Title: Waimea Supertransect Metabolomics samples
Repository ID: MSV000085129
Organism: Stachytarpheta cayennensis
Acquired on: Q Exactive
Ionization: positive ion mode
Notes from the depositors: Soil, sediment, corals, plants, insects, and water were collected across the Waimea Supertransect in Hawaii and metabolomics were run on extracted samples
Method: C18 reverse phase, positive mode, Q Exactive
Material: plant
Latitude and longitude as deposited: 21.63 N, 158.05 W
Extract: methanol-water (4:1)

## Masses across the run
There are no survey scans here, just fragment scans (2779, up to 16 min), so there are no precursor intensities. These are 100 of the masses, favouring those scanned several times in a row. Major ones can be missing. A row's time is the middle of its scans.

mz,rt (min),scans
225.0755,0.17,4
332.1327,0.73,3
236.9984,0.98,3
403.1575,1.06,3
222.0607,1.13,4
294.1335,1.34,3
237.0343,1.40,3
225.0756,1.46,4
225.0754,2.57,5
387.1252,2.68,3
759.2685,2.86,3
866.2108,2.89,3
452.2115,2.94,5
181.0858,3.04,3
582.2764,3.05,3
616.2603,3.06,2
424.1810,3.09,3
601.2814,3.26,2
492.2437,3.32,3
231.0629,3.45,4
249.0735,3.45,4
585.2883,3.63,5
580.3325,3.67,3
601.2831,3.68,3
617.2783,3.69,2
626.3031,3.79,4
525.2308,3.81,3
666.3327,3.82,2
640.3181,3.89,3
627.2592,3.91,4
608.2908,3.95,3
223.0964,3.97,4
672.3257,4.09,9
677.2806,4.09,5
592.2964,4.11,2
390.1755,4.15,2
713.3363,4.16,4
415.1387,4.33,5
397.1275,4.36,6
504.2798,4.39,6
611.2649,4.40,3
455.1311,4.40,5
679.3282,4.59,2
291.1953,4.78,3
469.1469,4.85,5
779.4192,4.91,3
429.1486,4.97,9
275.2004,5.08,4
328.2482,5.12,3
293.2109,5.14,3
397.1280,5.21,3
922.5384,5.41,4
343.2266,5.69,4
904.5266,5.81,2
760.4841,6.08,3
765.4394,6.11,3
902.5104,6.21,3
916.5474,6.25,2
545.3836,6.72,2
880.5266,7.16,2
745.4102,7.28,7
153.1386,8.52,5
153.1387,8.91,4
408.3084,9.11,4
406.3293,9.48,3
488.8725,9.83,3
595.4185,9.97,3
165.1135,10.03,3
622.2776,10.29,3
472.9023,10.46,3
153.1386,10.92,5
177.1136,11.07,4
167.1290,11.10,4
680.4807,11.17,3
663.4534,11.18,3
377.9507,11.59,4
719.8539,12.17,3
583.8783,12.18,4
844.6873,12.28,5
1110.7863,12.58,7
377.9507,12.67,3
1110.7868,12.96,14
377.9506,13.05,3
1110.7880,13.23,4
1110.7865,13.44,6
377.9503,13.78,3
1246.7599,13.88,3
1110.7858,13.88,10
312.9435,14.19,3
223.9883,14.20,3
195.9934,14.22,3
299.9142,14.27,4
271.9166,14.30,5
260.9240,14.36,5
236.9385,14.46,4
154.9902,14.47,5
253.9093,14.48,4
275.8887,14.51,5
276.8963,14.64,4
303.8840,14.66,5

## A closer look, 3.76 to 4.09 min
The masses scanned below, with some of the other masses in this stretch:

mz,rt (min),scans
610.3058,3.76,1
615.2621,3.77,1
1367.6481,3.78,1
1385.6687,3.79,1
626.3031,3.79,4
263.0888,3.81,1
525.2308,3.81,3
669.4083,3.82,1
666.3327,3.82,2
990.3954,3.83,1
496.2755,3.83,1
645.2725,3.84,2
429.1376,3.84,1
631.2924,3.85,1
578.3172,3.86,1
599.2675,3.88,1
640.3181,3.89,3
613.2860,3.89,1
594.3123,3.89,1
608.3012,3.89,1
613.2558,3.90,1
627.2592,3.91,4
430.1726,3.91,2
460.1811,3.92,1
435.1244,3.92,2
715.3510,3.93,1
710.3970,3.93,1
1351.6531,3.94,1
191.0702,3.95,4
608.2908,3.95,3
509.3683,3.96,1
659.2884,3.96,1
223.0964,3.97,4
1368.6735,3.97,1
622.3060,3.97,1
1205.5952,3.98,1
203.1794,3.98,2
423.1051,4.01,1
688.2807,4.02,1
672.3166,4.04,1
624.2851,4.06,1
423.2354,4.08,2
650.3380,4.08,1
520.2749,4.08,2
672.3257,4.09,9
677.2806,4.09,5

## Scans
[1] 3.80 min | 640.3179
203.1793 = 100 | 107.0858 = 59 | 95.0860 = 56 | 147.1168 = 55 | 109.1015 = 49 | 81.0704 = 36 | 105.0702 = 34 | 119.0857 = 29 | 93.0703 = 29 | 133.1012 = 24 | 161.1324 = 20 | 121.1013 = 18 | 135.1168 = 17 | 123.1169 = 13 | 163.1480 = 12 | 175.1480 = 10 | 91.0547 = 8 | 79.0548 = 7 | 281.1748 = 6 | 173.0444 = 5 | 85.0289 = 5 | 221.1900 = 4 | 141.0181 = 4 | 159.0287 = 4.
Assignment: Ion C28H50NO15+, likely [M+NH4]+ of C28H46O15; structure open. Another ion of the same compound would help confirm this.
Peaks: 79.0548 = C6H7+; 81.0704 = C6H9+; 85.0289 = C4H5O2+; 91.0547 = C7H7+; 93.0703 = C7H9+; 95.0860 = C7H11+; 105.0702 = C8H9+; 107.0858 = C8H11+; 109.1015 = C8H13+; 119.0857 = C9H11+; 121.1013 = C9H13+; 123.1169 = C9H15+; 133.1012 = C10H13+; 135.1168 = C10H15+; 147.1168 = C11H15+; 161.1324 = C12H17+; 163.1480 = C12H19+; 173.0444 = C7H9O5+; 175.1480 = C13H19+; 203.1793 = C15H23+; 221.1900 = C15H25O+; 281.1748 = C16H25O4+

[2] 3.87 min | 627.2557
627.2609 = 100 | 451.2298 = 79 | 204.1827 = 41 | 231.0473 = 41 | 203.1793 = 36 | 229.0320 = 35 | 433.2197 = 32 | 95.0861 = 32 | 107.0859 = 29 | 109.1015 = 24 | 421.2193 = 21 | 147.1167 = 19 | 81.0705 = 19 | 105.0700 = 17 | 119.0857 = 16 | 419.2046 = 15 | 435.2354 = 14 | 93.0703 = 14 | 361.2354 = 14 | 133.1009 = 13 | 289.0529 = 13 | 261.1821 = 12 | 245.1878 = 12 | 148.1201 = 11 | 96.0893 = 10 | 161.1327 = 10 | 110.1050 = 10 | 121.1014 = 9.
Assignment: Fragments with one fitting formula: 161.1327 C12H17+, 147.1167 C11H15+, 133.1009 C10H13+, 121.1014 C9H13+, 119.0857 C9H11+, 109.1015 C8H13+, 107.0859 C8H11+, 105.0700 C8H9+, 95.0861 C7H11+, 93.0703 C7H9+, 81.0705 C6H9+. No formula scored well. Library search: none.

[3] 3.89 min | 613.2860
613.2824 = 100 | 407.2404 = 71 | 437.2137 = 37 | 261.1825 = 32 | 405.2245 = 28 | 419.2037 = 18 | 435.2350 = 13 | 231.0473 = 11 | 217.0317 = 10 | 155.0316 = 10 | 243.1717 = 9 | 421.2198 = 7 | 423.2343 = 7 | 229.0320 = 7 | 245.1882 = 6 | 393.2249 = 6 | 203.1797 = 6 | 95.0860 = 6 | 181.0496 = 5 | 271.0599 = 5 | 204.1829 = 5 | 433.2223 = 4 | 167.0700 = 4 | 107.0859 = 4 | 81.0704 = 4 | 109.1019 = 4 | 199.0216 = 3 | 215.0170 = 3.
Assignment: Fragments with one fitting formula: 107.0859 C8H11+, 95.0860 C7H11+, 81.0704 C6H9+. No formula scored well. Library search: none.

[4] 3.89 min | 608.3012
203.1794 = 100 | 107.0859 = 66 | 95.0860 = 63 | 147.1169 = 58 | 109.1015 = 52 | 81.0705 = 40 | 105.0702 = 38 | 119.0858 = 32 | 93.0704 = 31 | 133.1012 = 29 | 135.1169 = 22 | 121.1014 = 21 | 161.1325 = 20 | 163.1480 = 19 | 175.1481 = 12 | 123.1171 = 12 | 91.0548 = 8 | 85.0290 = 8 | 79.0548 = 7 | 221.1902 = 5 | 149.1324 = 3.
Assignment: Fragments with one fitting formula: 163.1480 C12H19+, 161.1325 C12H17+, 147.1169 C11H15+, 135.1169 C10H15+, 133.1012 C10H13+, 123.1171 C9H15+, 121.1014 C9H13+, 119.0858 C9H11+, 109.1015 C8H13+, 107.0859 C8H11+, 105.0702 C8H9+, 95.0860 C7H11+, 93.0704 C7H9+, 91.0548 C7H7+, 85.0290 C4H5O2+, 81.0705 C6H9+, 79.0548 C6H7+. Candidate ion formulas, none certain: C38H42NO6+, score 0.31. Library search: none.

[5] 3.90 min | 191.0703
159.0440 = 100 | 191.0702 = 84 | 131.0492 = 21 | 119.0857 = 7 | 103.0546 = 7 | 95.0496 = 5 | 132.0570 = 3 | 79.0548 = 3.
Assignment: Composition C11H11O3+; not identified further.
Peaks: 95.0496 = C6H7O+ (C5H4O2 lost); 103.0546 = C8H7+ (C3H4O3 lost); 119.0857 = C9H11+ (C2O3 lost); 131.0492 = C9H7O+ (C2H4O2 lost); 159.0440 = C10H7O2+ (CH4O lost); 191.0702 = precursor

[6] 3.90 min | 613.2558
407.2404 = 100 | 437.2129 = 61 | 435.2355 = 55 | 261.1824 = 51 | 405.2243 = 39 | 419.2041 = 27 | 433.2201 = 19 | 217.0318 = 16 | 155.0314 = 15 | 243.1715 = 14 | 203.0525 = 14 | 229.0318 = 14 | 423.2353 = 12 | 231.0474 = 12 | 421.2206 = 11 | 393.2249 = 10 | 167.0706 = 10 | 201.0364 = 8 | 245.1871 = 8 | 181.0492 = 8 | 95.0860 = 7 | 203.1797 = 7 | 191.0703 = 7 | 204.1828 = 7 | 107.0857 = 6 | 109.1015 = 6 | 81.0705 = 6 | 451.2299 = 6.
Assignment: Fragments with one fitting formula: 167.0706 C9H11O3+, 109.1015 C8H13+, 107.0857 C8H11+, 95.0860 C7H11+, 81.0705 C6H9+. No formula scored well. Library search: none.

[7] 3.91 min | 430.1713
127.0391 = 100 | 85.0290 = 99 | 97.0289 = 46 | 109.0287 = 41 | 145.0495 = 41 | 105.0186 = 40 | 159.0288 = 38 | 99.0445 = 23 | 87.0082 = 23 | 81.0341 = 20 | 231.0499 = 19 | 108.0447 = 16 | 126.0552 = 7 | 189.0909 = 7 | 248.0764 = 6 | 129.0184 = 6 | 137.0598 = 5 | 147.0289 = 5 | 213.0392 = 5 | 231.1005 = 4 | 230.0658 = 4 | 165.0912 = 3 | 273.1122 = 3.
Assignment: Tentatively C=CCc1ccc(OC2OC(COC(=O)CC(=O)O)C(O)C(O)C2O)c(OC)c1 or a related isomer (C19H24O10, [M+NH4]+).
Peaks: 81.0341 = C5H5O+; 85.0290 = C4H5O2+; 87.0082 = C3H3O3+; 97.0289 = C5H5O2+; 99.0445 = C5H7O2+; 105.0186 = C3H5O4+; 109.0287 = C6H5O2+; 127.0391 = C6H7O3+; 129.0184 = C5H5O4+; 137.0598 = C8H9O2+; 145.0495 = C6H9O4+; 147.0289 = C5H7O5+; 159.0288 = C6H7O5+; 189.0909 = C12H13O2+; 213.0392 = C9H9O6+; 231.0499 = C9H11O7+; 248.0764 = C9H14NO7+
Candidates for C19H24O10 [M+NH4]+, with the chance of each: C=CCc1ccc(OC2OC(COC(=O)CC(=O)O)C(O)C(O)C2O)c(OC)c1, p=0.26; not listed, p=0.74

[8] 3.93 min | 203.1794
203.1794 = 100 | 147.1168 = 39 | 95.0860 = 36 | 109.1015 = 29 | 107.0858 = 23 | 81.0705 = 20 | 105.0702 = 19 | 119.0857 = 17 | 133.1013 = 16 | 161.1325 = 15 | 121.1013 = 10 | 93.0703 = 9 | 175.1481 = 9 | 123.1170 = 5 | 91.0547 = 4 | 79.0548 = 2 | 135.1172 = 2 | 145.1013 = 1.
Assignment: Composition C15H23+; not identified further.
Peaks: 79.0548 = C6H7+; 81.0705 = C6H9+; 91.0547 = C7H7+; 93.0703 = C7H9+; 95.0860 = C7H11+; 105.0702 = C8H9+ (C7H14 lost); 107.0858 = C8H11+ (C7H12 lost); 109.1015 = C8H13+ (C7H10 lost); 119.0857 = C9H11+ (C6H12 lost); 121.1013 = C9H13+ (C6H10 lost); 123.1170 = C9H15+ (C6H8 lost); 133.1013 = C10H13+ (C5H10 lost); 135.1172 = C10H15+ (C5H8 lost); 147.1168 = C11H15+ (C4H8 lost); 161.1325 = C12H17+ (C3H6 lost); 175.1481 = C13H19+ (C2H4 lost); 203.1794 = precursor

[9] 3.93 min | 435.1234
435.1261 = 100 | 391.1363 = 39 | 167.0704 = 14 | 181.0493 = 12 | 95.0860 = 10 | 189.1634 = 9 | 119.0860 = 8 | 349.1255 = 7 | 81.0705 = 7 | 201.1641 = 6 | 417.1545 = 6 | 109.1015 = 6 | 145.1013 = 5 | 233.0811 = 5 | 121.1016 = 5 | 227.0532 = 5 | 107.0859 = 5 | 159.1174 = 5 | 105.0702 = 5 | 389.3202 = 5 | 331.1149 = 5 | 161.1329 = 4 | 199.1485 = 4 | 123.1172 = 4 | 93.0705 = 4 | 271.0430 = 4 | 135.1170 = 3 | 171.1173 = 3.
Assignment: Fragments with one fitting formula: 171.1173 C13H15+, 161.1329 C12H17+, 159.1174 C12H15+, 145.1013 C11H13+, 135.1170 C10H15+, 123.1172 C9H15+, 121.1016 C9H13+, 119.0860 C9H11+, 109.1015 C8H13+, 107.0859 C8H11+, 105.0702 C8H9+, 95.0860 C7H11+, 93.0705 C7H9+, 81.0705 C6H9+. Candidate ion formulas, none certain: C16H23N2O12+, score 0.11. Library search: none.

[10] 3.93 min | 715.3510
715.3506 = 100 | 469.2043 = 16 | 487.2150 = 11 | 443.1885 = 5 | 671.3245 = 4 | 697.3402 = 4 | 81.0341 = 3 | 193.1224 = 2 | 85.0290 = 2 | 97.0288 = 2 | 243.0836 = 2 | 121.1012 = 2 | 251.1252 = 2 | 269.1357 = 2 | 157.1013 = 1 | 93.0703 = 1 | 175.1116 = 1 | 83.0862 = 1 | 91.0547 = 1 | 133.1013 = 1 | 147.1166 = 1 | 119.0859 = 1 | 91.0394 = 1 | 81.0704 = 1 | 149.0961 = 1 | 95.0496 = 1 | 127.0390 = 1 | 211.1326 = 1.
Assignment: Tentative composition C33H56NaO15+.
Peaks: 81.0341 = C5H5O+; 81.0704 = C6H9+; 83.0862 = C6H11+; 85.0290 = C4H5O2+; 91.0394 = C3H7O3+; 91.0547 = C7H7+; 93.0703 = C7H9+; 95.0496 = C6H7O+; 97.0288 = C5H5O2+; 119.0859 = C9H11+; 121.1012 = C9H13+; 127.0390 = C6H7O3+; 133.1013 = C10H13+; 147.1166 = C11H15+; 149.0961 = C10H13O+; 157.1013 = C12H13+; 175.1116 = C12H15O+; 193.1224 = C12H17O2+; 211.1326 = C12H19O3+; 243.0836 = C9H16NaO6+; 251.1252 = C12H20NaO4+; 269.1357 = C12H22NaO5+; 443.1885 = C19H32NaO10+; 469.2043 = C21H34NaO10+; 487.2150 = C21H36NaO11+; 671.3245 = C31H52NaO14+ (C2H4O lost); 697.3402 = C33H54NaO14+ (H2O lost); 715.3506 = precursor

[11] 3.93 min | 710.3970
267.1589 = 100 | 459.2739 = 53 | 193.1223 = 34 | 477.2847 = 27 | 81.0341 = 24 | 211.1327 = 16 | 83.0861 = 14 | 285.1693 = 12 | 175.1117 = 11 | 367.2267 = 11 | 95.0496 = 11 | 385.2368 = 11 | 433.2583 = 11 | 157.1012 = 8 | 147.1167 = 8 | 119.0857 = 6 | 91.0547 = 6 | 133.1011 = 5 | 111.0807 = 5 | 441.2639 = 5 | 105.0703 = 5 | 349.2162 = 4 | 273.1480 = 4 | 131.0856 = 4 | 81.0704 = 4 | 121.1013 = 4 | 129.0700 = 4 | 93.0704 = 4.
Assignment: Fragments with one fitting formula: 157.1012 C12H13+, 147.1167 C11H15+, 133.1011 C10H13+, 119.0857 C9H11+, 95.0496 C6H7O+, 91.0547 C7H7+, 83.0861 C6H11+, 81.0341 C5H5O+. No formula scored well. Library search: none.

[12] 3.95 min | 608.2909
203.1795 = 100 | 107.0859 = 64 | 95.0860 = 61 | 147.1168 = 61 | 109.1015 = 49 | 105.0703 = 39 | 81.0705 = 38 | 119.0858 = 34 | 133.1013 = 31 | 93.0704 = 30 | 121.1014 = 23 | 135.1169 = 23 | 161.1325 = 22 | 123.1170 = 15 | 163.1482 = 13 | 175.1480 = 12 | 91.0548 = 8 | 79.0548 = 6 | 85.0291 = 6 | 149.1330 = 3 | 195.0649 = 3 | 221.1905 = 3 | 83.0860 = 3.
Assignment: Ion C27H46NO14+, likely [M+NH4]+ of C27H42O14; structure open.
Peaks: 79.0548 = C6H7+; 81.0705 = C6H9+; 85.0291 = C4H5O2+; 91.0548 = C7H7+; 93.0704 = C7H9+; 95.0860 = C7H11+; 105.0703 = C8H9+; 107.0859 = C8H11+; 109.1015 = C8H13+; 119.0858 = C9H11+; 121.1014 = C9H13+; 123.1170 = C9H15+; 133.1013 = C10H13+; 135.1169 = C10H15+; 147.1168 = C11H15+; 161.1325 = C12H17+; 163.1482 = C12H19+; 175.1480 = C13H19+; 203.1795 = C15H23+

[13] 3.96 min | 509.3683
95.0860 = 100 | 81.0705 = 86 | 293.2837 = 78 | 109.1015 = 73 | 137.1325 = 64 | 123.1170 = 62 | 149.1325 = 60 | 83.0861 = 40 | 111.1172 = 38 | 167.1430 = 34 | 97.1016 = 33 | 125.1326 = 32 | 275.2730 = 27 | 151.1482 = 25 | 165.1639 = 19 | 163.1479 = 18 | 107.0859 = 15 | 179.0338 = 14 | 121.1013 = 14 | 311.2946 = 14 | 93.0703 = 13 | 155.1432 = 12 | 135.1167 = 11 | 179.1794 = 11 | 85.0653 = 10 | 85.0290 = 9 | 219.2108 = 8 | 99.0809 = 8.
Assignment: Tentative composition C26H53O9+.
Peaks: 81.0705 = C6H9+; 83.0861 = C6H11+; 85.0290 = C4H5O2+; 85.0653 = C5H9O+; 93.0703 = C7H9+; 95.0860 = C7H11+; 97.1016 = C7H13+; 99.0809 = C6H11O+; 107.0859 = C8H11+; 109.1015 = C8H13+; 111.1172 = C8H15+; 121.1013 = C9H13+; 123.1170 = C9H15+; 125.1326 = C9H17+; 135.1167 = C10H15+; 137.1325 = C10H17+; 149.1325 = C11H17+; 151.1482 = C11H19+; 155.1432 = C10H19O+; 163.1479 = C12H19+; 165.1639 = C12H21+; 167.1430 = C11H19O+; 179.0338 = C9H7O4+; 179.1794 = C13H23+; 219.2108 = C16H27+; 275.2730 = C20H35+; 311.2946 = C20H39O2+

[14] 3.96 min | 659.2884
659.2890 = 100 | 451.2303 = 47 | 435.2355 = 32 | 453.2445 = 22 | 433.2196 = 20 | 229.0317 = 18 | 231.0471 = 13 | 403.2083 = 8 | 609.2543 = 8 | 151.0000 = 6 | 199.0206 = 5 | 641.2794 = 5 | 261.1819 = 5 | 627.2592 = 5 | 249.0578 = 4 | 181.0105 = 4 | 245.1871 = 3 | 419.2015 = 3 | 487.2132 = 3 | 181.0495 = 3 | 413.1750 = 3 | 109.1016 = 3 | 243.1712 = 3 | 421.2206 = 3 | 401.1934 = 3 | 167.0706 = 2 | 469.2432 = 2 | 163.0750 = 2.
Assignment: Tentative composition C29H48NaO15+.
Peaks: 109.1016 = C8H13+; 151.0000 = C5H4NaO4+; 163.0750 = C10H11O2+; 167.0706 = C9H11O3+; 181.0105 = C6H6NaO5+; 181.0495 = C9H9O4+; 229.0317 = C7H10NaO7+; 231.0471 = C7H12NaO7+; 245.1871 = C15H26NaO+; 249.0578 = C7H14NaO8+; 401.1934 = C21H30NaO6+; 421.2206 = C21H34NaO7+; 433.2196 = C22H34NaO7+; 435.2355 = C22H36NaO7+; 451.2303 = C22H36NaO8+; 469.2432 = C24H37O9+; 641.2794 = C29H46NaO14+ (H2O lost); 659.2890 = precursor

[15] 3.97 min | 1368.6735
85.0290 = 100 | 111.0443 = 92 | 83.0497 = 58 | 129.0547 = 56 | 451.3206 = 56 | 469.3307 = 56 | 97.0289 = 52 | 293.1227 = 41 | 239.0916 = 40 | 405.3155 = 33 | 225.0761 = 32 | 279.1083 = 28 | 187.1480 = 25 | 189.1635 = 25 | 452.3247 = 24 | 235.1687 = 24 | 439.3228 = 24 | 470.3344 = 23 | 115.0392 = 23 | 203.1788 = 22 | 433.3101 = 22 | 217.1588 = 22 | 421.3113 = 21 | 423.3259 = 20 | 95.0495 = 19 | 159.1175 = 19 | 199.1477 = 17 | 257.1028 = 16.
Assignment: Tentative composition C64H106NO30+. Another ion of the same compound would help confirm this.
Peaks: 83.0497 = C5H7O+; 85.0290 = C4H5O2+; 95.0495 = C6H7O+; 97.0289 = C5H5O2+; 111.0443 = C6H7O2+; 115.0392 = C5H7O3+; 129.0547 = C6H9O3+; 159.1175 = C12H15+; 187.1480 = C14H19+; 189.1635 = C14H21+; 199.1477 = C15H19+; 203.1788 = C15H23+; 217.1588 = C15H21O+; 225.0761 = C11H13O5+; 235.1687 = C15H23O2+; 239.0916 = C12H15O5+; 257.1028 = C12H17O6+; 279.1083 = C11H19O8+; 293.1227 = C12H21O8+; 405.3155 = C29H41O+; 421.3113 = C29H41O2+; 423.3259 = C29H43O2+; 433.3101 = C30H41O2+; 439.3228 = C29H43O3+; 451.3206 = C30H43O3+; 469.3307 = C30H45O4+

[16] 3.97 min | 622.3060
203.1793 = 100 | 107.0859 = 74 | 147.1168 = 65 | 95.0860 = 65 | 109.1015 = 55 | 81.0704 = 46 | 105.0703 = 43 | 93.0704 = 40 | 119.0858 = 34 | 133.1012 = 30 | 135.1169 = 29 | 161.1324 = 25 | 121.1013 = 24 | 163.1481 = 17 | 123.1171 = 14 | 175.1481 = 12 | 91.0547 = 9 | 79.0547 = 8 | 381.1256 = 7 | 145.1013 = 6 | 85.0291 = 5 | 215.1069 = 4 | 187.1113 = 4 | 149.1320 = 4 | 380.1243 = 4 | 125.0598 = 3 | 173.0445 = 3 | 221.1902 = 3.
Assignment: Tentative composition C28H48NO14+.
Peaks: 79.0547 = C6H7+; 81.0704 = C6H9+; 85.0291 = C4H5O2+; 91.0547 = C7H7+; 93.0704 = C7H9+; 95.0860 = C7H11+; 105.0703 = C8H9+; 107.0859 = C8H11+; 109.1015 = C8H13+; 119.0858 = C9H11+; 121.1013 = C9H13+; 123.1171 = C9H15+; 133.1012 = C10H13+; 135.1169 = C10H15+; 145.1013 = C11H13+; 147.1168 = C11H15+; 161.1324 = C12H17+; 163.1481 = C12H19+; 175.1481 = C13H19+; 187.1113 = C13H15O+; 203.1793 = C15H23+; 215.1069 = C14H15O2+; 381.1256 = C11H25O14+

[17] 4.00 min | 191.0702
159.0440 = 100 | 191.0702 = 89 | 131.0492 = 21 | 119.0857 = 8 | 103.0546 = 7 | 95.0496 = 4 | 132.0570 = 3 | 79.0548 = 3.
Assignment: Composition C11H11O3+; not identified further.
Peaks: 95.0496 = C6H7O+ (C5H4O2 lost); 103.0546 = C8H7+ (C3H4O3 lost); 119.0857 = C9H11+ (C2O3 lost); 131.0492 = C9H7O+ (C2H4O2 lost); 159.0440 = C10H7O2+ (CH4O lost); 191.0702 = precursor

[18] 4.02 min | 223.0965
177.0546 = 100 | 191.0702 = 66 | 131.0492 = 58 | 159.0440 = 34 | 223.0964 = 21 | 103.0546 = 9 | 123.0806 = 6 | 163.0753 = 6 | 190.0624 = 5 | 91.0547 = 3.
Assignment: Ion C12H15O4+, likely [M+H]+ of C12H14O4; structure open.
Peaks: 103.0546 = C8H7+; 123.0806 = C8H11O+; 131.0492 = C9H7O+ (C3H8O3 lost); 159.0440 = C10H7O2+; 163.0753 = C10H11O2+ (C2H4O2 lost); 177.0546 = C10H9O3+ (C2H6O lost); 191.0702 = C11H11O3+ (CH4O lost); 223.0964 = precursor
Candidates for C12H14O4 [M+H]+, with the chance of each: dimethyl 2-benzylpropanedioate, COC(=O)C(Cc1ccccc1)C(=O)OC, p=0.06; dimethyl 3,3a,6,6a-tetrahydropentalene-1,4-dicarboxylate, COC(=O)C1=CCC2C(C(=O)OC)=CCC12, p=0.04; not listed, p=0.90

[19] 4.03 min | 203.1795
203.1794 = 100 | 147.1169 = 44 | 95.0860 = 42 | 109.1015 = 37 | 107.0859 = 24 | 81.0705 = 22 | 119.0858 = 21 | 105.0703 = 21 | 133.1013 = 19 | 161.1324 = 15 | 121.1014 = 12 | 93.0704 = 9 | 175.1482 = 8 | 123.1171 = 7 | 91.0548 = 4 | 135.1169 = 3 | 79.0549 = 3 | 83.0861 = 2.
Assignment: Composition C15H23+; not identified further.
Peaks: 79.0549 = C6H7+; 81.0705 = C6H9+; 91.0548 = C7H7+; 93.0704 = C7H9+; 95.0860 = C7H11+; 105.0703 = C8H9+ (C7H14 lost); 107.0859 = C8H11+ (C7H12 lost); 109.1015 = C8H13+ (C7H10 lost); 119.0858 = C9H11+ (C6H12 lost); 121.1014 = C9H13+ (C6H10 lost); 123.1171 = C9H15+ (C6H8 lost); 133.1013 = C10H13+ (C5H10 lost); 135.1169 = C10H15+ (C5H8 lost); 147.1169 = C11H15+ (C4H8 lost); 161.1324 = C12H17+ (C3H6 lost); 175.1482 = C13H19+ (C2H4 lost); 203.1794 = precursor

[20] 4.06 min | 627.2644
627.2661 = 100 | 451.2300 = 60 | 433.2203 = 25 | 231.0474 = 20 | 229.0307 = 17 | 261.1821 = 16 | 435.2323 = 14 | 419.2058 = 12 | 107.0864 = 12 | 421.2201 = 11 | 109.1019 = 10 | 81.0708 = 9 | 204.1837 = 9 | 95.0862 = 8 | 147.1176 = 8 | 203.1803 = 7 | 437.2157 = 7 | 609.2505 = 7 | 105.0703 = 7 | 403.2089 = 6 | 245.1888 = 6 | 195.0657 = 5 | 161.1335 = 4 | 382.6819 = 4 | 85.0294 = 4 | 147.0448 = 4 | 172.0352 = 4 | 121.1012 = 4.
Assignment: Level 4: C30H33F3N8O4 | [M+H]+.
Peaks: 81.0708 = C6H9+; 85.0294 = C4H5O2+; 95.0862 = C7H11+; 109.1019 = C8H13+; 121.1012 = C9H13+; 172.0352 = C5H6N3O4+; 195.0657 = C10H11O4+; 245.1888 = C10H22FN6+; 627.2661 = precursor

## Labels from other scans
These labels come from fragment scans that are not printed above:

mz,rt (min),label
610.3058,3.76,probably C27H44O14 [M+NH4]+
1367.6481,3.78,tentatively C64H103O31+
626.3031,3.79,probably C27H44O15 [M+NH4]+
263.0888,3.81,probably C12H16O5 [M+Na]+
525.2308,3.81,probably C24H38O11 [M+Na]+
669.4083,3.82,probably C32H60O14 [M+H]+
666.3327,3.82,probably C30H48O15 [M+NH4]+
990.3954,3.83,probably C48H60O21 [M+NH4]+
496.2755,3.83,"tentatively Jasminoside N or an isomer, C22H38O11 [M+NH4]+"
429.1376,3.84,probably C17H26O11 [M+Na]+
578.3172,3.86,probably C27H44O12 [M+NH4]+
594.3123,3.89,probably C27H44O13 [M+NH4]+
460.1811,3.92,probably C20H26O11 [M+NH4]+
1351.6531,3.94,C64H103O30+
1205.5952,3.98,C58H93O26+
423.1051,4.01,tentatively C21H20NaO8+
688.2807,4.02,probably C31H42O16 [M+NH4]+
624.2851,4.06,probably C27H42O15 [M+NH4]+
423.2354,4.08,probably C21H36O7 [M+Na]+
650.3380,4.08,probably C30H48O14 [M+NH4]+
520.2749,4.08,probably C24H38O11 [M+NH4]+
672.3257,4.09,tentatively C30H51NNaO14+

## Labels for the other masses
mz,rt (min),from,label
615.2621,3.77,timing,probably [M+Na]+ of the molecule that gives 610.3058 (C27H44O14)
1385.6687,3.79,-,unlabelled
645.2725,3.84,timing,probably [M+Na]+ of the molecule that gives 640.3181 (C28H46O15)
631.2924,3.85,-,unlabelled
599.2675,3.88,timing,probably [M+Na]+ of the molecule that gives 594.3123 (C27H44O13)
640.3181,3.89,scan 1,probably C28H46O15 [M+NH4]+
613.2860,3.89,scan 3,unlabelled
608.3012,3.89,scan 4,unlabelled
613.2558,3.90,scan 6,unlabelled
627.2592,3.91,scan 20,probably C30H33F3N8O4 [M+H]+
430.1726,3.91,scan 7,"tentatively C=CCc1ccc(OC2OC(COC(=O)CC(=O)O)C(O)C(O)C2O)c(OC)c1 or an isomer, C19H24O10 [M+NH4]+"
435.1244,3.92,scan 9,unlabelled
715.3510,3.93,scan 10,tentatively C33H56NaO15+
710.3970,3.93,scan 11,unlabelled
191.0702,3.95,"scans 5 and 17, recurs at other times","C11H11O3+ (perhaps background, or a peak's tail)"
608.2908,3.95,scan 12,probably C27H42O14 [M+NH4]+
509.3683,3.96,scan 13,tentatively C26H53O9+
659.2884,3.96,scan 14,tentatively C29H48NaO15+
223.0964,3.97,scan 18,probably C12H14O4 [M+H]+
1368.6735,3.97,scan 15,tentatively C64H106NO30+
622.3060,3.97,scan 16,tentatively C28H48NO14+
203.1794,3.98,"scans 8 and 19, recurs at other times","C15H23+ (perhaps background, or a peak's tail)"
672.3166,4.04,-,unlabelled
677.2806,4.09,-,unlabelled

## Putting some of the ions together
- At 3.76 min, 2 masses probably come from one molecule, C27H44O14: 610.3058 [M+NH4]+ and 615.2621 [M+Na]+.
- At 3.89 min, 2 masses probably come from one molecule, C28H46O15: 640.3181 [M+NH4]+ and 645.2725 [M+Na]+.
- At 3.89 min, 2 masses probably come from one molecule, C27H44O13: 594.3123 [M+NH4]+ and 599.2675 [M+Na]+.